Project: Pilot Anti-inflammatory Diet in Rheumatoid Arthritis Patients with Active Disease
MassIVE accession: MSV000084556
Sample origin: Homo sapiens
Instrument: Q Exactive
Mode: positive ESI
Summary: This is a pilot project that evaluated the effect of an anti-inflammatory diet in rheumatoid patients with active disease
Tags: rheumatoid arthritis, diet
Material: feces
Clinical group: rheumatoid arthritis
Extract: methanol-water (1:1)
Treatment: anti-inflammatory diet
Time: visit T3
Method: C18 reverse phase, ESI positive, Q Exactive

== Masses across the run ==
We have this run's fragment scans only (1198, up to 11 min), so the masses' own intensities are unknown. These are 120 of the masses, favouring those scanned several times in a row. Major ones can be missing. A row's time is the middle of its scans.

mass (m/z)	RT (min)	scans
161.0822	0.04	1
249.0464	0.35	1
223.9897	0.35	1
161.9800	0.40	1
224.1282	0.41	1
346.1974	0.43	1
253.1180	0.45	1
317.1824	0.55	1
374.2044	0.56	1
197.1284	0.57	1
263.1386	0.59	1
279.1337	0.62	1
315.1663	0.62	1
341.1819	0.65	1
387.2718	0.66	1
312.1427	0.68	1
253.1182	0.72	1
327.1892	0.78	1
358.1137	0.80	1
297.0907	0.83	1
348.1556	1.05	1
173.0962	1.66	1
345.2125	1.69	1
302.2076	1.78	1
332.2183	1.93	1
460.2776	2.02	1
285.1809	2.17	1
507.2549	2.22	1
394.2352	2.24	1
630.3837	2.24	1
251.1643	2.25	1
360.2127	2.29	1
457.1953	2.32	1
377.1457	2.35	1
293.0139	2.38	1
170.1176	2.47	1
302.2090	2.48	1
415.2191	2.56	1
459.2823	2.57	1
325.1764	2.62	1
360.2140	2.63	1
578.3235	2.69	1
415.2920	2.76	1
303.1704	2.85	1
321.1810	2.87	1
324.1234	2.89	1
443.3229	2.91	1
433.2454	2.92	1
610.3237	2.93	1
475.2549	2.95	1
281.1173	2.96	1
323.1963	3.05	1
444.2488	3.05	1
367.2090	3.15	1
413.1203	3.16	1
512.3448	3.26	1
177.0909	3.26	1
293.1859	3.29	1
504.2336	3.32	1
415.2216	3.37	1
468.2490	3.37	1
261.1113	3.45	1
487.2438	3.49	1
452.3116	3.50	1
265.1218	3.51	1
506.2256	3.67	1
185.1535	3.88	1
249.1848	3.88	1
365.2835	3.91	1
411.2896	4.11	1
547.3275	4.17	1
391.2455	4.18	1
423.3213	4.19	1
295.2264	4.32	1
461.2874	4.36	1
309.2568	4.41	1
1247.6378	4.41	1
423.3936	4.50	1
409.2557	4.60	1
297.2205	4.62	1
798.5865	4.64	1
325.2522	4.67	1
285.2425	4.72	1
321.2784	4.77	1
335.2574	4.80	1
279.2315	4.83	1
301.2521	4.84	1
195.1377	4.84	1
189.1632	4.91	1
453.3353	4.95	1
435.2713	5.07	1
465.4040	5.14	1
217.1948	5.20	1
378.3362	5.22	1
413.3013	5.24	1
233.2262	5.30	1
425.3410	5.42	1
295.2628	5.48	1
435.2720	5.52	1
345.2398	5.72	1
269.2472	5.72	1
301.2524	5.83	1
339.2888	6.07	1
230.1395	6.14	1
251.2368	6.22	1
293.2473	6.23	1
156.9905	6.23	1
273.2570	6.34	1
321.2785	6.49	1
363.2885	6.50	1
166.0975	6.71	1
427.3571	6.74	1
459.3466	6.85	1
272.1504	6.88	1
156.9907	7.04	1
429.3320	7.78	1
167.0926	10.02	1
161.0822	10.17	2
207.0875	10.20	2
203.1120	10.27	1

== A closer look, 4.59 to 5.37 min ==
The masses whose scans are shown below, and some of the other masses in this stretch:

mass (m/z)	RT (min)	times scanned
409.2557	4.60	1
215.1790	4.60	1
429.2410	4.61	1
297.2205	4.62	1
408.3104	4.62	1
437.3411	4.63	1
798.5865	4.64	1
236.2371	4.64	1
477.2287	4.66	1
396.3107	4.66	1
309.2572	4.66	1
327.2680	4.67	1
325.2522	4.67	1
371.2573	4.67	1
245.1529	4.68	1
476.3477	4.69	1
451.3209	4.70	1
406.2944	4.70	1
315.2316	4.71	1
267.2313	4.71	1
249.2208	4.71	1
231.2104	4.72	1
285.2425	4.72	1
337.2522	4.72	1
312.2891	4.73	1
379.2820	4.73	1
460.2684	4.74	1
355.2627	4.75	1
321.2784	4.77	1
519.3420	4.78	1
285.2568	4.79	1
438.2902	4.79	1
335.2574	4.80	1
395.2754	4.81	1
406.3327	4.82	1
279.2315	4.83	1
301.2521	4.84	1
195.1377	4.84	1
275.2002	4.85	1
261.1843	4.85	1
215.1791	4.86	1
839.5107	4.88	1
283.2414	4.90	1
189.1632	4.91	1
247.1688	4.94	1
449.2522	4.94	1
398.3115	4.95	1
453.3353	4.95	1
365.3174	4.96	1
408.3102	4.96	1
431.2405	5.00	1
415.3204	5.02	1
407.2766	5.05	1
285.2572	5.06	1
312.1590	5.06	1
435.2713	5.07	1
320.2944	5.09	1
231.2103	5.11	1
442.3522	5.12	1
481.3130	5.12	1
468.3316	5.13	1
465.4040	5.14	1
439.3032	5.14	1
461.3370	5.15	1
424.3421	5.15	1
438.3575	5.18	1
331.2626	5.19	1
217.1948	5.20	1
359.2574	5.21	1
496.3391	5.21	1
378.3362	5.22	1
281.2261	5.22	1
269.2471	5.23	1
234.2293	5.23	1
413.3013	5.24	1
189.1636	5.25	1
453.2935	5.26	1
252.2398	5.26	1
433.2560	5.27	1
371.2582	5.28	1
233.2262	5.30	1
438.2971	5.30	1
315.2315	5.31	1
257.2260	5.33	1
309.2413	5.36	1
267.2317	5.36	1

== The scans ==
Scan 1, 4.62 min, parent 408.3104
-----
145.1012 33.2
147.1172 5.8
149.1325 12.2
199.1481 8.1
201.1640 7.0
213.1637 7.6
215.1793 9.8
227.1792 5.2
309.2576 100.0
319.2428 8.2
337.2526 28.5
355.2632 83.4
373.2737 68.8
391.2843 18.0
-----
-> [M+NH4]+ of C24H38O4. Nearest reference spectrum 12-Ketolithocholic acid, CC(CCC(=O)O)C1CCC2C3CCC4CC(O)CCC4(C)C3CC(=O)C12C; the fit is partial, so an isomer is as likely.
Peak formulas, by exact mass: 391.2843: C24H39O4+; 373.2737: C24H37O3+; 355.2632: C24H35O2+; 337.2526: C24H33O+; 309.2576: C23H33+; 215.1793: C16H23+; 213.1637: C16H21+; 201.1640: C15H21+; 199.1481: C15H19+; 149.1325: C11H17+; 147.1172: C11H15+; 145.1012: C11H13+

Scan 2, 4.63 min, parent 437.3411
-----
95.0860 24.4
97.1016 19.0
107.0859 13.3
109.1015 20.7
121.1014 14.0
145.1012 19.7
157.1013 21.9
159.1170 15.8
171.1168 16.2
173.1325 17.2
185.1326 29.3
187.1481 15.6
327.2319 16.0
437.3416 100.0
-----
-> The ion is C30H45O2+. Confidence 1.00.
Peak formulas, by exact mass: 437.3416: precursor; 327.2319: C22H31O2+; 187.1481: C14H19+; 185.1326: C14H17+; 173.1325: C13H17+; 171.1168: C13H15+; 159.1170: C12H15+; 157.1013: C12H13+; 145.1012: C11H13+; 121.1014: C9H13+; 109.1015: C8H13+; 107.0859: C8H11+; 97.1016: C7H13+; 95.0860: C7H11+

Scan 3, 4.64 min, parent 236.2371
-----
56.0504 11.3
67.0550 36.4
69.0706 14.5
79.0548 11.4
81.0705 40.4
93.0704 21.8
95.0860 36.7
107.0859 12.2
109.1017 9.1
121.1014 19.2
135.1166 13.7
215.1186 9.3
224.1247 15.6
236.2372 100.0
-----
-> The ion is C16H30N+. Confidence 0.99.
Peak formulas, by exact mass: 236.2372: precursor; 135.1166: C10H15+; 121.1014: C9H13+; 109.1017: C8H13+; 107.0859: C8H11+; 95.0860: C7H11+; 93.0704: C7H9+; 81.0705: C6H9+; 79.0548: C6H7+; 69.0706: C5H9+; 67.0550: C5H7+; 56.0504: C3H6N+

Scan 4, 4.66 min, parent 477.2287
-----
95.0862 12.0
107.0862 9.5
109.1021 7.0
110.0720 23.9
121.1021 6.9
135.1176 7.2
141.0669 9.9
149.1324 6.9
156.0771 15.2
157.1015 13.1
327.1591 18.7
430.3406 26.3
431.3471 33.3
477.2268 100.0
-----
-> Low-mass fragments fit 157.1015 C12H13+, 156.0771 C6H10N3O2+, 149.1324 C11H17+, 135.1176 C10H15+, 121.1021 C9H13+, 109.1021 C8H13+, 107.0862 C8H11+, 95.0862 C7H11+. No formula scored well. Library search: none.

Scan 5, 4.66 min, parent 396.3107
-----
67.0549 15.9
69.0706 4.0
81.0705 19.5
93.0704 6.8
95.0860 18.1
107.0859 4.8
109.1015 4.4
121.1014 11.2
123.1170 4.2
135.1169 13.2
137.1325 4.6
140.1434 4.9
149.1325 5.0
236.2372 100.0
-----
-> The ion is C23H42NO4+. Confidence 0.94.
Peak formulas, by exact mass: 236.2372: C16H30N+; 149.1325: C11H17+; 140.1434: C9H18N+; 137.1325: C10H17+; 135.1169: C10H15+; 123.1170: C9H15+; 121.1014: C9H13+; 109.1015: C8H13+; 107.0859: C8H11+; 95.0860: C7H11+; 93.0704: C7H9+; 81.0705: C6H9+; 69.0706: C5H9+; 67.0549: C5H7+

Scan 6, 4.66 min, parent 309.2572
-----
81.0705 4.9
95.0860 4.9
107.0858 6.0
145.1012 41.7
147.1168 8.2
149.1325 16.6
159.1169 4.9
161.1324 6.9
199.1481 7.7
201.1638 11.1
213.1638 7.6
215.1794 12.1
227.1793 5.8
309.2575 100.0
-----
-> The ion is C23H33+. Possibly formed in the source. Confidence 0.97.
Peak formulas, by exact mass: 309.2575: precursor; 227.1793: C17H23+; 215.1794: C16H23+; 213.1638: C16H21+; 201.1638: C15H21+; 199.1481: C15H19+; 161.1324: C12H17+; 159.1169: C12H15+; 149.1325: C11H17+; 147.1168: C11H15+; 145.1012: C11H13+; 107.0858: C8H11+; 95.0860: C7H11+; 81.0705: C6H9+

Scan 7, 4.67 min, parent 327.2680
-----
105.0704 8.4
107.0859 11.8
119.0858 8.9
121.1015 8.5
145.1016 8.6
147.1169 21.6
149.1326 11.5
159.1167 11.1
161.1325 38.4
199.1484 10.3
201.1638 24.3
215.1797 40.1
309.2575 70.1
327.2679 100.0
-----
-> The ion is C23H35O+. Confidence 1.00. Class: Steroids and steroid derivatives.
Peak formulas, by exact mass: 327.2679: precursor; 309.2575: C23H33+; 215.1797: C16H23+; 201.1638: C15H21+; 199.1484: C15H19+; 161.1325: C12H17+; 159.1167: C12H15+; 149.1326: C11H17+; 147.1169: C11H15+; 145.1016: C11H13+; 121.1015: C9H13+; 119.0858: C9H11+; 107.0859: C8H11+; 105.0704: C8H9+
Possible structures for C23H34O [M+H]+ (probability): C=C1C=CCC23CCC4C(CCC5CC(O)CCC54C)C2CCC13, p=0.07; C#CC(C)C1CCC2C3CC=C4CC(O)CCC4(C)C3CCC12C, p=0.06; CC1CC(O)CC2CCC3=C4CCC5CCCCC5C4=CCC3C12, p=0.03; other, p=0.84

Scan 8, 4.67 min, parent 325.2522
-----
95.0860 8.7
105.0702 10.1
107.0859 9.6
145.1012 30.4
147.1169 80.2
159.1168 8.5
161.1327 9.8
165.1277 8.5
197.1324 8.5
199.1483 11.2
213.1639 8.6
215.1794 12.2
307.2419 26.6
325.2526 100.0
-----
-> The ion is C23H33O+. Confidence 0.99.
Peak formulas, by exact mass: 325.2526: precursor; 307.2419: C23H31+; 215.1794: C16H23+; 213.1639: C16H21+; 199.1483: C15H19+; 197.1324: C15H17+; 165.1277: C11H17O+; 161.1327: C12H17+; 159.1168: C12H15+; 147.1169: C11H15+; 145.1012: C11H13+; 107.0859: C8H11+; 105.0702: C8H9+; 95.0860: C7H11+

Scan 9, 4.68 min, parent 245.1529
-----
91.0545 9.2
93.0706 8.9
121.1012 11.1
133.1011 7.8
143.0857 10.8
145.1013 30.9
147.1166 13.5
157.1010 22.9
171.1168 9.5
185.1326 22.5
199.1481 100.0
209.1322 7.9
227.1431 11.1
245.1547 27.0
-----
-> C16H21O2+; most likely C16H20O2 as [M+H]+. No structure assigned. Confidence 0.71.
Peak formulas, by exact mass: 245.1547: precursor; 227.1431: C16H19O+; 209.1322: C16H17+; 199.1481: C15H19+; 185.1326: C14H17+; 171.1168: C13H15+; 157.1010: C12H13+; 147.1166: C11H15+; 145.1013: C11H13+; 143.0857: C11H11+; 133.1011: C10H13+; 121.1012: C9H13+; 93.0706: C7H9+; 91.0545: C7H7+
Possible structures for C16H20O2 [M+H]+ (probability): Fenestrel, CCC1C(c2ccccc2)=CCC(C(=O)O)C1C, p=0.21; other, p=0.79

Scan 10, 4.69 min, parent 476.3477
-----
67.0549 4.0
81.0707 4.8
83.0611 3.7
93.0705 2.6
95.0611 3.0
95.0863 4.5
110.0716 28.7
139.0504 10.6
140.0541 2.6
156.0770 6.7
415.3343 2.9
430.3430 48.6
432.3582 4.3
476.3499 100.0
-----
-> The ion is C27H46N3O4+. Confidence 0.99.
Peak formulas, by exact mass: 476.3499: precursor; 432.3582: C26H46N3O2+; 430.3430: C26H44N3O2+; 415.3343: C26H43N2O2+; 156.0770: C6H10N3O2+; 139.0504: C6H7N2O2+; 110.0716: C5H8N3+; 95.0863: C7H11+; 95.0611: C5H7N2+; 93.0705: C7H9+; 83.0611: C4H7N2+; 81.0707: C6H9+; 67.0549: C5H7+

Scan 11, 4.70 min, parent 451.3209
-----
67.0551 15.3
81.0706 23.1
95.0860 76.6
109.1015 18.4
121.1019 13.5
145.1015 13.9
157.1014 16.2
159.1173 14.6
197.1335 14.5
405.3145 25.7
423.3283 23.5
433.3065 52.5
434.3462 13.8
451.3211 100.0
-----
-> The ion is C30H43O3+. Confidence 0.99.
Peak formulas, by exact mass: 451.3211: precursor; 423.3283: C29H43O2+; 405.3145: C29H41O+; 197.1335: C15H17+; 159.1173: C12H15+; 157.1014: C12H13+; 145.1015: C11H13+; 121.1019: C9H13+; 109.1015: C8H13+; 95.0860: C7H11+; 81.0706: C6H9+; 67.0551: C5H7+

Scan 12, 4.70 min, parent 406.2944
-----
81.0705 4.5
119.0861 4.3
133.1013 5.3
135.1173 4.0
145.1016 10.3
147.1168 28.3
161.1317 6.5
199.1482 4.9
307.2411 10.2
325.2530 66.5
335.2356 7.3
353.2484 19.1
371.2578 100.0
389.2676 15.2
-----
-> The ion is C24H40NO4+. Confidence 1.00. Class: Steroids and steroid derivatives.
Peak formulas, by exact mass: 389.2676: C24H37O4+; 371.2578: C24H35O3+; 353.2484: C24H33O2+; 325.2530: C23H33O+; 307.2411: C23H31+; 199.1482: C15H19+; 147.1168: C11H15+; 145.1016: C11H13+; 133.1013: C10H13+; 119.0861: C9H11+; 81.0705: C6H9+

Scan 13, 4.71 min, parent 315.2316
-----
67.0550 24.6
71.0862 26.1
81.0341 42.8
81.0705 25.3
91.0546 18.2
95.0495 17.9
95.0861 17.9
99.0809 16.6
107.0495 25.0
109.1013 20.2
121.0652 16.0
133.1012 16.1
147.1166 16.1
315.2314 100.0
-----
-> The ion is C21H31O2+. Confidence 0.98.
Peak formulas, by exact mass: 315.2314: precursor; 147.1166: C11H15+; 133.1012: C10H13+; 121.0652: C8H9O+; 109.1013: C8H13+; 107.0495: C7H7O+; 99.0809: C6H11O+; 95.0861: C7H11+; 95.0495: C6H7O+; 91.0546: C7H7+; 81.0705: C6H9+; 81.0341: C5H5O+; 71.0862: C5H11+; 67.0550: C5H7+

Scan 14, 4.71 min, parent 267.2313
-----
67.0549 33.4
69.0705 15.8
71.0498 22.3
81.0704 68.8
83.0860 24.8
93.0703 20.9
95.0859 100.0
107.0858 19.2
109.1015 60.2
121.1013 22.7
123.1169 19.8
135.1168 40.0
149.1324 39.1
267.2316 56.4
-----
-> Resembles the [M+H]+ spectrum of FA 20:2 (m/z 309.2788); the precursor differs by -C3H6. 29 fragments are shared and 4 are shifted. So [M+H]+ of C17H30O2. Likely change: C3H6 fewer (shorter chain). The formula is firmer than the structure.
Peak formulas, by exact mass: 267.2316: precursor; 149.1324: C11H17+; 135.1168: C10H15+; 123.1169: C9H15+; 121.1013: C9H13+; 109.1015: C8H13+; 107.0858: C8H11+; 95.0859: C7H11+; 93.0703: C7H9+; 83.0860: C6H11+; 81.0704: C6H9+; 69.0705: C5H9+; 67.0549: C5H7+

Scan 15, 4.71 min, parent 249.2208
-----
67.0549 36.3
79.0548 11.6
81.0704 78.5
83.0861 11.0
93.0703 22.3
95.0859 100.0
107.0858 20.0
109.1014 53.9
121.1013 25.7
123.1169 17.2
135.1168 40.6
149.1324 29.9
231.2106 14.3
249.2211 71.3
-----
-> Appears at about the same time as scan 14, and together they fit one molecule, C17H30O2, as [M+H]+ there and [M+H-H2O]+ here. The ion is then C17H29O+.
Peak formulas, by exact mass: 249.2211: precursor; 231.2106: C17H27+; 149.1324: C11H17+; 135.1168: C10H15+; 123.1169: C9H15+; 121.1013: C9H13+; 109.1014: C8H13+; 107.0858: C8H11+; 95.0859: C7H11+; 93.0703: C7H9+; 83.0861: C6H11+; 81.0704: C6H9+; 79.0548: C6H7+; 67.0549: C5H7+

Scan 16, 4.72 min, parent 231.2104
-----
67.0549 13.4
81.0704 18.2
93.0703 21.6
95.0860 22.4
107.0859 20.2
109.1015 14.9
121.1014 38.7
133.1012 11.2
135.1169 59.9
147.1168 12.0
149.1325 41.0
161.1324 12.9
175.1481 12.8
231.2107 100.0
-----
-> Appears at about the same time as scan 14, and together they fit one molecule, C17H30O2, as [M+H]+ there and [M+H-2H2O]+ here. The ion is then C17H27+.
Peak formulas, by exact mass: 231.2107: precursor; 175.1481: C13H19+; 161.1324: C12H17+; 149.1325: C11H17+; 147.1168: C11H15+; 135.1169: C10H15+; 133.1012: C10H13+; 121.1014: C9H13+; 109.1015: C8H13+; 107.0859: C8H11+; 95.0860: C7H11+; 93.0703: C7H9+; 81.0704: C6H9+; 67.0549: C5H7+

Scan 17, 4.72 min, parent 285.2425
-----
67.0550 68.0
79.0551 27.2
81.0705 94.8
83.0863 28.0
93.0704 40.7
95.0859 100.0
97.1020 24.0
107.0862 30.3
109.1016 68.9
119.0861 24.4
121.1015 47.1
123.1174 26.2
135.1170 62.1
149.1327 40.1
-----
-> Level 3: related to FA 18:2;O, with -C (-12.0000 Da). 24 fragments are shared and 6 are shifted. Formula C17H32O3, [M+H]+. Treat the relationship as a lead only.
Peak formulas, by exact mass: 149.1327: C11H17+; 135.1170: C10H15+; 123.1174: C9H15+; 121.1015: C9H13+; 119.0861: C9H11+; 109.1016: C8H13+; 107.0862: C8H11+; 97.1020: C7H13+; 95.0859: C7H11+; 93.0704: C7H9+; 83.0863: C6H11+; 81.0705: C6H9+; 79.0551: C6H7+; 67.0550: C5H7+

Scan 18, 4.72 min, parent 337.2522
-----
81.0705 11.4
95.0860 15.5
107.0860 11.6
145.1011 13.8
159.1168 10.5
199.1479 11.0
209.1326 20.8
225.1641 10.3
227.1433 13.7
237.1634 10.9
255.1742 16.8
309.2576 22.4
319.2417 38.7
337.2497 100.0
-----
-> Mass differences fit H2O to 319.2417, CO to 309.2576. Low-mass fragments fit 159.1168 C12H15+, 145.1011 C11H13+, 107.0860 C8H11+, 95.0860 C7H11+, 81.0705 C6H9+. No formula scored well. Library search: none.

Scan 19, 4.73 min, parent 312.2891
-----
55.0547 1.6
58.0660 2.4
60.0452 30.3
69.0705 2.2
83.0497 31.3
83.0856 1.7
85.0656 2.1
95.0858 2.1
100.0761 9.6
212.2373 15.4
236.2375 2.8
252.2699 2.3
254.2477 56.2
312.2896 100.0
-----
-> The ion is C19H38NO2+. Confidence 0.97.
Peak formulas, by exact mass: 312.2896: precursor; 254.2477: C16H32NO+; 252.2699: C17H34N+; 236.2375: C16H30N+; 212.2373: C14H30N+; 100.0761: C5H10NO+; 83.0497: C5H7O+; 60.0452: C2H6NO+; 58.0660: C3H8N+

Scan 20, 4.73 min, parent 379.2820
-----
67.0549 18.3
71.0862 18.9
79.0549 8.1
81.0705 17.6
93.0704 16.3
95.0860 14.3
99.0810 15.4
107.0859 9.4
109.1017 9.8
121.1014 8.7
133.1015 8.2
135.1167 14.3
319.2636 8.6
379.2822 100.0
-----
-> Low-mass fragments fit 135.1167 C10H15+, 133.1015 C10H13+, 121.1014 C9H13+, 109.1017 C8H13+, 107.0859 C8H11+, 99.0810 C6H11O+, 95.0860 C7H11+, 93.0704 C7H9+, 81.0705 C6H9+, 79.0549 C6H7+, 71.0862 C5H11+, 67.0549 C5H7+. Ranked ion formulas (unconfirmed): C21H40NaO4+ 0.13. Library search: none.

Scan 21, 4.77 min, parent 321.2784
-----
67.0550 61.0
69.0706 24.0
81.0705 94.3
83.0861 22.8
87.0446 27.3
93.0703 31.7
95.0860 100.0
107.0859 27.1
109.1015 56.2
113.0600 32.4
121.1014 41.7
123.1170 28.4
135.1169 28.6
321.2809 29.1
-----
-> The ion is C21H37O2+. Confidence 1.00.
Peak formulas, by exact mass: 321.2809: precursor; 135.1169: C10H15+; 123.1170: C9H15+; 121.1014: C9H13+; 113.0600: C6H9O2+; 109.1015: C8H13+; 107.0859: C8H11+; 95.0860: C7H11+; 93.0703: C7H9+; 87.0446: C4H7O2+; 83.0861: C6H11+; 81.0705: C6H9+; 69.0706: C5H9+; 67.0550: C5H7+

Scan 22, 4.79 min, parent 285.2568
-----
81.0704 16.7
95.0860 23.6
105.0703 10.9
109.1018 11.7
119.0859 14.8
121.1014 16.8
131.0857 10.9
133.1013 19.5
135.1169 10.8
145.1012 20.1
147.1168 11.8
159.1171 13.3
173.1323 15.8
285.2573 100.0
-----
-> The ion is C21H33+. Confidence 1.00.
Peak formulas, by exact mass: 285.2573: precursor; 173.1323: C13H17+; 159.1171: C12H15+; 147.1168: C11H15+; 145.1012: C11H13+; 135.1169: C10H15+; 133.1013: C10H13+; 131.0857: C10H11+; 121.1014: C9H13+; 119.0859: C9H11+; 109.1018: C8H13+; 105.0703: C8H9+; 95.0860: C7H11+; 81.0704: C6H9+

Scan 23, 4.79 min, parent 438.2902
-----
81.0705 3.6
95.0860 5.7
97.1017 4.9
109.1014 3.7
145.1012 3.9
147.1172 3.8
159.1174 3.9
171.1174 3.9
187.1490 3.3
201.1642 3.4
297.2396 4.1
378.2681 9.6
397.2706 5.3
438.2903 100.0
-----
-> Low-mass fragments fit 171.1174 C13H15+, 159.1174 C12H15+, 147.1172 C11H15+, 145.1012 C11H13+, 109.1014 C8H13+, 97.1017 C7H13+, 95.0860 C7H11+, 81.0705 C6H9+. No formula scored well. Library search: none.

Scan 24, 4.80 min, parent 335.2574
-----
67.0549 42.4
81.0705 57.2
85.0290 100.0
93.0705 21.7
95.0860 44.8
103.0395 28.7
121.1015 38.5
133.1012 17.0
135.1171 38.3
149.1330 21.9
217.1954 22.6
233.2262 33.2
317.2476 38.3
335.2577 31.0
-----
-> The ion is C21H35O3+. Confidence 1.00.
Peak formulas, by exact mass: 335.2577: precursor; 317.2476: C21H33O2+; 233.2262: C17H29+; 217.1954: C16H25+; 149.1330: C11H17+; 135.1171: C10H15+; 133.1012: C10H13+; 121.1015: C9H13+; 103.0395: C4H7O3+; 95.0860: C7H11+; 93.0705: C7H9+; 85.0290: C4H5O2+; 81.0705: C6H9+; 67.0549: C5H7+

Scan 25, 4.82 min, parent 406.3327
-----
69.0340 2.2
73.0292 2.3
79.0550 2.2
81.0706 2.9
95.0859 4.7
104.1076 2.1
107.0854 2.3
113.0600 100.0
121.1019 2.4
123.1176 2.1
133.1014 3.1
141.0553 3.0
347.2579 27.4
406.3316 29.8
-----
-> C25H44NO3+; most likely C25H44NO3 as [M]+. No structure assigned. Confidence 0.71.
Peak formulas, by exact mass: 406.3316: precursor; 347.2579: C22H35O3+; 113.0600: C6H9O2+; 95.0859: C7H11+

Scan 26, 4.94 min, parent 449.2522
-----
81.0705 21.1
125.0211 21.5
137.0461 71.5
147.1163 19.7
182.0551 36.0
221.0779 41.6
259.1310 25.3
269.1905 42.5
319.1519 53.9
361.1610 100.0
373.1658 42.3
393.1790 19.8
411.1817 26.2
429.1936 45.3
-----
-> Mass differences fit C6H12O6 to 269.1905. Low-mass fragments fit 147.1163 C11H15+, 137.0461 C5H5N4O+, 81.0705 C6H9+. No formula scored well. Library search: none.

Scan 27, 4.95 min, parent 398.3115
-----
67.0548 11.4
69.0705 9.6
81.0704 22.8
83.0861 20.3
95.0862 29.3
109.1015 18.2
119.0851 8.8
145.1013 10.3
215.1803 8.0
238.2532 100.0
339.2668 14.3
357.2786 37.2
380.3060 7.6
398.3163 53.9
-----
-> Low-mass fragments fit 145.1013 C11H13+, 119.0851 C9H11+, 109.1015 C8H13+, 95.0862 C7H11+, 83.0861 C6H11+, 81.0704 C6H9+, 69.0705 C5H9+, 67.0548 C5H7+. No formula scored well. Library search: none.

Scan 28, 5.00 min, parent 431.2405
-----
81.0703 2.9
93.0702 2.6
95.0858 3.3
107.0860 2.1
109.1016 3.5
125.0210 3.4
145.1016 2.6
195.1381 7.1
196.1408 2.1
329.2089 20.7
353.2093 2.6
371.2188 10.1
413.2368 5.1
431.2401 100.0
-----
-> Ion formula probably C23H36NaO6+. Confidence 0.74.
Peak formulas, by exact mass: 431.2401: precursor; 371.2188: C21H32NaO4+; 353.2093: C21H30NaO3+; 329.2089: C19H30NaO3+; 195.1381: C12H19O2+; 145.1016: C11H13+; 125.0210: C4H6NaO3+; 109.1016: C8H13+; 107.0860: C8H11+; 95.0858: C7H11+; 93.0702: C7H9+; 81.0703: C6H9+

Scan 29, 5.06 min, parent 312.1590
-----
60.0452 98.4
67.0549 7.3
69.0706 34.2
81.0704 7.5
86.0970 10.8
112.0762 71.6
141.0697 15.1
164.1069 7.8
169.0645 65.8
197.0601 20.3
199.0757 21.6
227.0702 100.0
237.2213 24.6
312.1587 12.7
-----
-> The ion is C19H22NO3+. Confidence 1.00. Class: Benzodioxoles.
Peak formulas, by exact mass: 312.1587: precursor; 227.0702: C14H11O3+; 199.0757: C13H11O2+; 197.0601: C13H9O2+; 169.0645: C12H9O+; 164.1069: C10H14NO+; 141.0697: C11H9+; 112.0762: C6H10NO+; 86.0970: C5H12N+; 81.0704: C6H9+; 69.0706: C5H9+; 67.0549: C5H7+; 60.0452: C2H6NO+

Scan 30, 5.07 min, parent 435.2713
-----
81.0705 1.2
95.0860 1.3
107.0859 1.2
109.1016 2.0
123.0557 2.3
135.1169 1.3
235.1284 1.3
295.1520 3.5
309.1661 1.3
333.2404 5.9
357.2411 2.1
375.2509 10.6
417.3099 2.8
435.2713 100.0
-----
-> Ion formula probably C23H40NaO6+. Confidence 0.75.
Peak formulas, by exact mass: 435.2713: precursor; 375.2509: C21H36NaO4+; 333.2404: C19H34NaO3+; 295.1520: C14H24NaO5+; 135.1169: C10H15+; 109.1016: C8H13+; 107.0859: C8H11+; 95.0860: C7H11+; 81.0705: C6H9+

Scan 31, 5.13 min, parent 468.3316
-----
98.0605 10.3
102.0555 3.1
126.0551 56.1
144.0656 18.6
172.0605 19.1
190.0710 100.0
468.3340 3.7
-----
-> Low-mass fragments fit 144.0656 C6H10NO3+, 126.0551 C6H8NO2+, 98.0605 C5H8NO+. No formula scored well. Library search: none.

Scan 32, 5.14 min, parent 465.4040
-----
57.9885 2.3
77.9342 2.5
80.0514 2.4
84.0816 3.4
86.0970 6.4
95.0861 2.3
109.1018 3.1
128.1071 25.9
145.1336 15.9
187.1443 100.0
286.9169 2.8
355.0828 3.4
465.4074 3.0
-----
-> Ranked ion formulas (unconfirmed): C28H53N2O3+ 0.84. The first would be C28H52N2O3 as [M+H]+. Under C28H53N2O3+: peaks explained: 187.1443 C9H19N2O2+, 145.1336 C7H17N2O+, 128.1071 C7H14NO+, 86.0970 C5H12N+. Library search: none.

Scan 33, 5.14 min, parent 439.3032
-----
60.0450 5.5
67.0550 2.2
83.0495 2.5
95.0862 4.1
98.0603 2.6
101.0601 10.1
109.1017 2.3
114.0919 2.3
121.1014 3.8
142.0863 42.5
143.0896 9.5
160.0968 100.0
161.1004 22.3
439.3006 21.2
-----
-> Low-mass fragments fit 101.0601 C5H9O2+, 60.0450 C2H6NO+. No formula scored well. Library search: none.

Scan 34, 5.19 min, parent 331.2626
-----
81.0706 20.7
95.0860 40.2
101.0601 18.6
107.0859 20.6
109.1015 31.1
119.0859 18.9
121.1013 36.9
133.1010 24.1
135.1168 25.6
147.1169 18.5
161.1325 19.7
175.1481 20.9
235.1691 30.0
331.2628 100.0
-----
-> Tentatively the lipid FA 22:4;O (C22H36O3, [M+H-H2O]+). Confidence 0.81.
Peak formulas, by exact mass: 331.2628: precursor; 235.1691: C15H23O2+; 175.1481: C13H19+; 161.1325: C12H17+; 147.1169: C11H15+; 135.1168: C10H15+; 133.1010: C10H13+; 121.1013: C9H13+; 119.0859: C9H11+; 109.1015: C8H13+; 107.0859: C8H11+; 101.0601: C5H9O2+; 95.0860: C7H11+; 81.0706: C6H9+

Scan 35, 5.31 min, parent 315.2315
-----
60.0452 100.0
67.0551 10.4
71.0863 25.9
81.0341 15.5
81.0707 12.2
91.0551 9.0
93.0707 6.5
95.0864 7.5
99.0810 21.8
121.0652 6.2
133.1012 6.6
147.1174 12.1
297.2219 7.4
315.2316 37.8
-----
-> The ion is C21H31O2+.

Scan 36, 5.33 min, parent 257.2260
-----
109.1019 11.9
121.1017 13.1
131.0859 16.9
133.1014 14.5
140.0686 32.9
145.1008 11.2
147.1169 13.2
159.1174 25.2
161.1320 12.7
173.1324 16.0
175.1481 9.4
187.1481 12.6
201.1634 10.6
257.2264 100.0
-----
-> The ion is C19H29+. Confidence 0.99.
Peak formulas, by exact mass: 257.2264: precursor; 201.1634: C15H21+; 187.1481: C14H19+; 175.1481: C13H19+; 173.1324: C13H17+; 161.1320: C12H17+; 159.1174: C12H15+; 147.1169: C11H15+; 145.1008: C11H13+; 133.1014: C10H13+; 131.0859: C10H11+; 121.1017: C9H13+; 109.1019: C8H13+

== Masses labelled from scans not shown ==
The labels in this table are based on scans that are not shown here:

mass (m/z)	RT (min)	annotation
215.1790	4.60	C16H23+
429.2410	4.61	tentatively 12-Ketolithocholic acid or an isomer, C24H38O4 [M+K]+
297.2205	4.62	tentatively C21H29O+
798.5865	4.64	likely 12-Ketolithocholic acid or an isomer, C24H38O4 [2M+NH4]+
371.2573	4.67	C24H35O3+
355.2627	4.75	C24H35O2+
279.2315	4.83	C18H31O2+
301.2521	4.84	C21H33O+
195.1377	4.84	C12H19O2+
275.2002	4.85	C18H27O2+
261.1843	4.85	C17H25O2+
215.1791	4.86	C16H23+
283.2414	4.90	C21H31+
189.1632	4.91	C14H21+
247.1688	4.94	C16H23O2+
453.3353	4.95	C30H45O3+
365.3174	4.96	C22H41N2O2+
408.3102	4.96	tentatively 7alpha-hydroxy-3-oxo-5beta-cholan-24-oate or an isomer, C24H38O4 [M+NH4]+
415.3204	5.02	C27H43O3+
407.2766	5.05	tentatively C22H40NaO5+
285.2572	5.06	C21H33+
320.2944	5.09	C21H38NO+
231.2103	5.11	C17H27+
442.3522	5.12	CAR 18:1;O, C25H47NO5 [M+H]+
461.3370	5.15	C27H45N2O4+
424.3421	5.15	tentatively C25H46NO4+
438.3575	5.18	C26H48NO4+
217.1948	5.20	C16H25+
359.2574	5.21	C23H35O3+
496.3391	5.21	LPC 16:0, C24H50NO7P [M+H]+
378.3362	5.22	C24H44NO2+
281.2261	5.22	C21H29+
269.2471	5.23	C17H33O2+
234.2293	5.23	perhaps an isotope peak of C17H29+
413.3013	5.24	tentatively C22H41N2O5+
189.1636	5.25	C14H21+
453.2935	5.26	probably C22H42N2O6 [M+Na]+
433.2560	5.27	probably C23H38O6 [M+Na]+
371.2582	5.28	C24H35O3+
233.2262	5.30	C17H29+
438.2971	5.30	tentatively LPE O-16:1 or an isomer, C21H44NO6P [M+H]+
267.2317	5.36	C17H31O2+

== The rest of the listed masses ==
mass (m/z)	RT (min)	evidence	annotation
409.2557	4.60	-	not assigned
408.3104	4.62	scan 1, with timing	probably [M+NH4]+ of the molecule that gives 798.5865 (likely 12-Ketolithocholic acid or an isomer)
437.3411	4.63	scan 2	C30H45O2+
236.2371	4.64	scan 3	C16H30N+
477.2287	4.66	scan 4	not assigned
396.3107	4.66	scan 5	C23H42NO4+
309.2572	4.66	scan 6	probably C23H33+
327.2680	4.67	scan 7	C23H35O+
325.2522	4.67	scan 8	C23H33O+
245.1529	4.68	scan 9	probably C16H20O2 [M+H]+
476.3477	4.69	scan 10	C27H46N3O4+
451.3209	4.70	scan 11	C30H43O3+
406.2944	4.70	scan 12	C24H40NO4+
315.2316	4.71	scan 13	C21H31O2+
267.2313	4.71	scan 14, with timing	probably [M+H-H2O]+ of the molecule that gives 285.2425 (C17H32O3)
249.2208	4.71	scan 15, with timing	probably [M+H-2H2O]+ of the molecule that gives 285.2425 (C17H32O3)
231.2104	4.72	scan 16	C17H27+
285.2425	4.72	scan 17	probably C17H32O3 [M+H]+
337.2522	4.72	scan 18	not assigned
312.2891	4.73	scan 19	C19H38NO2+
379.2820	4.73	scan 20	not assigned
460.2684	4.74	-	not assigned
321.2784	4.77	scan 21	C21H37O2+
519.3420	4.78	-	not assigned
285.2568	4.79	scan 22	C21H33+
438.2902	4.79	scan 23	not assigned
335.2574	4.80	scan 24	C21H35O3+
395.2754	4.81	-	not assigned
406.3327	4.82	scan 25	probably C25H44NO3 [M]+
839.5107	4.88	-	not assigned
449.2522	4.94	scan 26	not assigned
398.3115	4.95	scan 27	not assigned
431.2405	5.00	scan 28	tentatively C23H36NaO6+
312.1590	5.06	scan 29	C19H22NO3+
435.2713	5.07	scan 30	tentatively C23H40NaO6+
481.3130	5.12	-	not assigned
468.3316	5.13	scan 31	not assigned
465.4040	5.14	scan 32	not assigned
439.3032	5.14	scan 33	not assigned
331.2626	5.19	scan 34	tentatively FA 22:4;O, C22H36O3 [M+H-H2O]+
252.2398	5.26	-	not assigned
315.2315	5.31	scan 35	probably C21H31O2+
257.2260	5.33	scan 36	C19H29+
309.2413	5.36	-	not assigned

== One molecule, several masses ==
- At 4.64 min, 2 masses probably come from one molecule, likely 12-Ketolithocholic acid or an isomer (C24H38O4): 798.5865 [2M+NH4]+ and 408.3104 [M+NH4]+.
- At 4.72 min, 3 masses probably come from one molecule, C17H32O3: 285.2425 [M+H]+, 267.2313 [M+H-H2O]+ and 249.2208 [M+H-2H2O]+.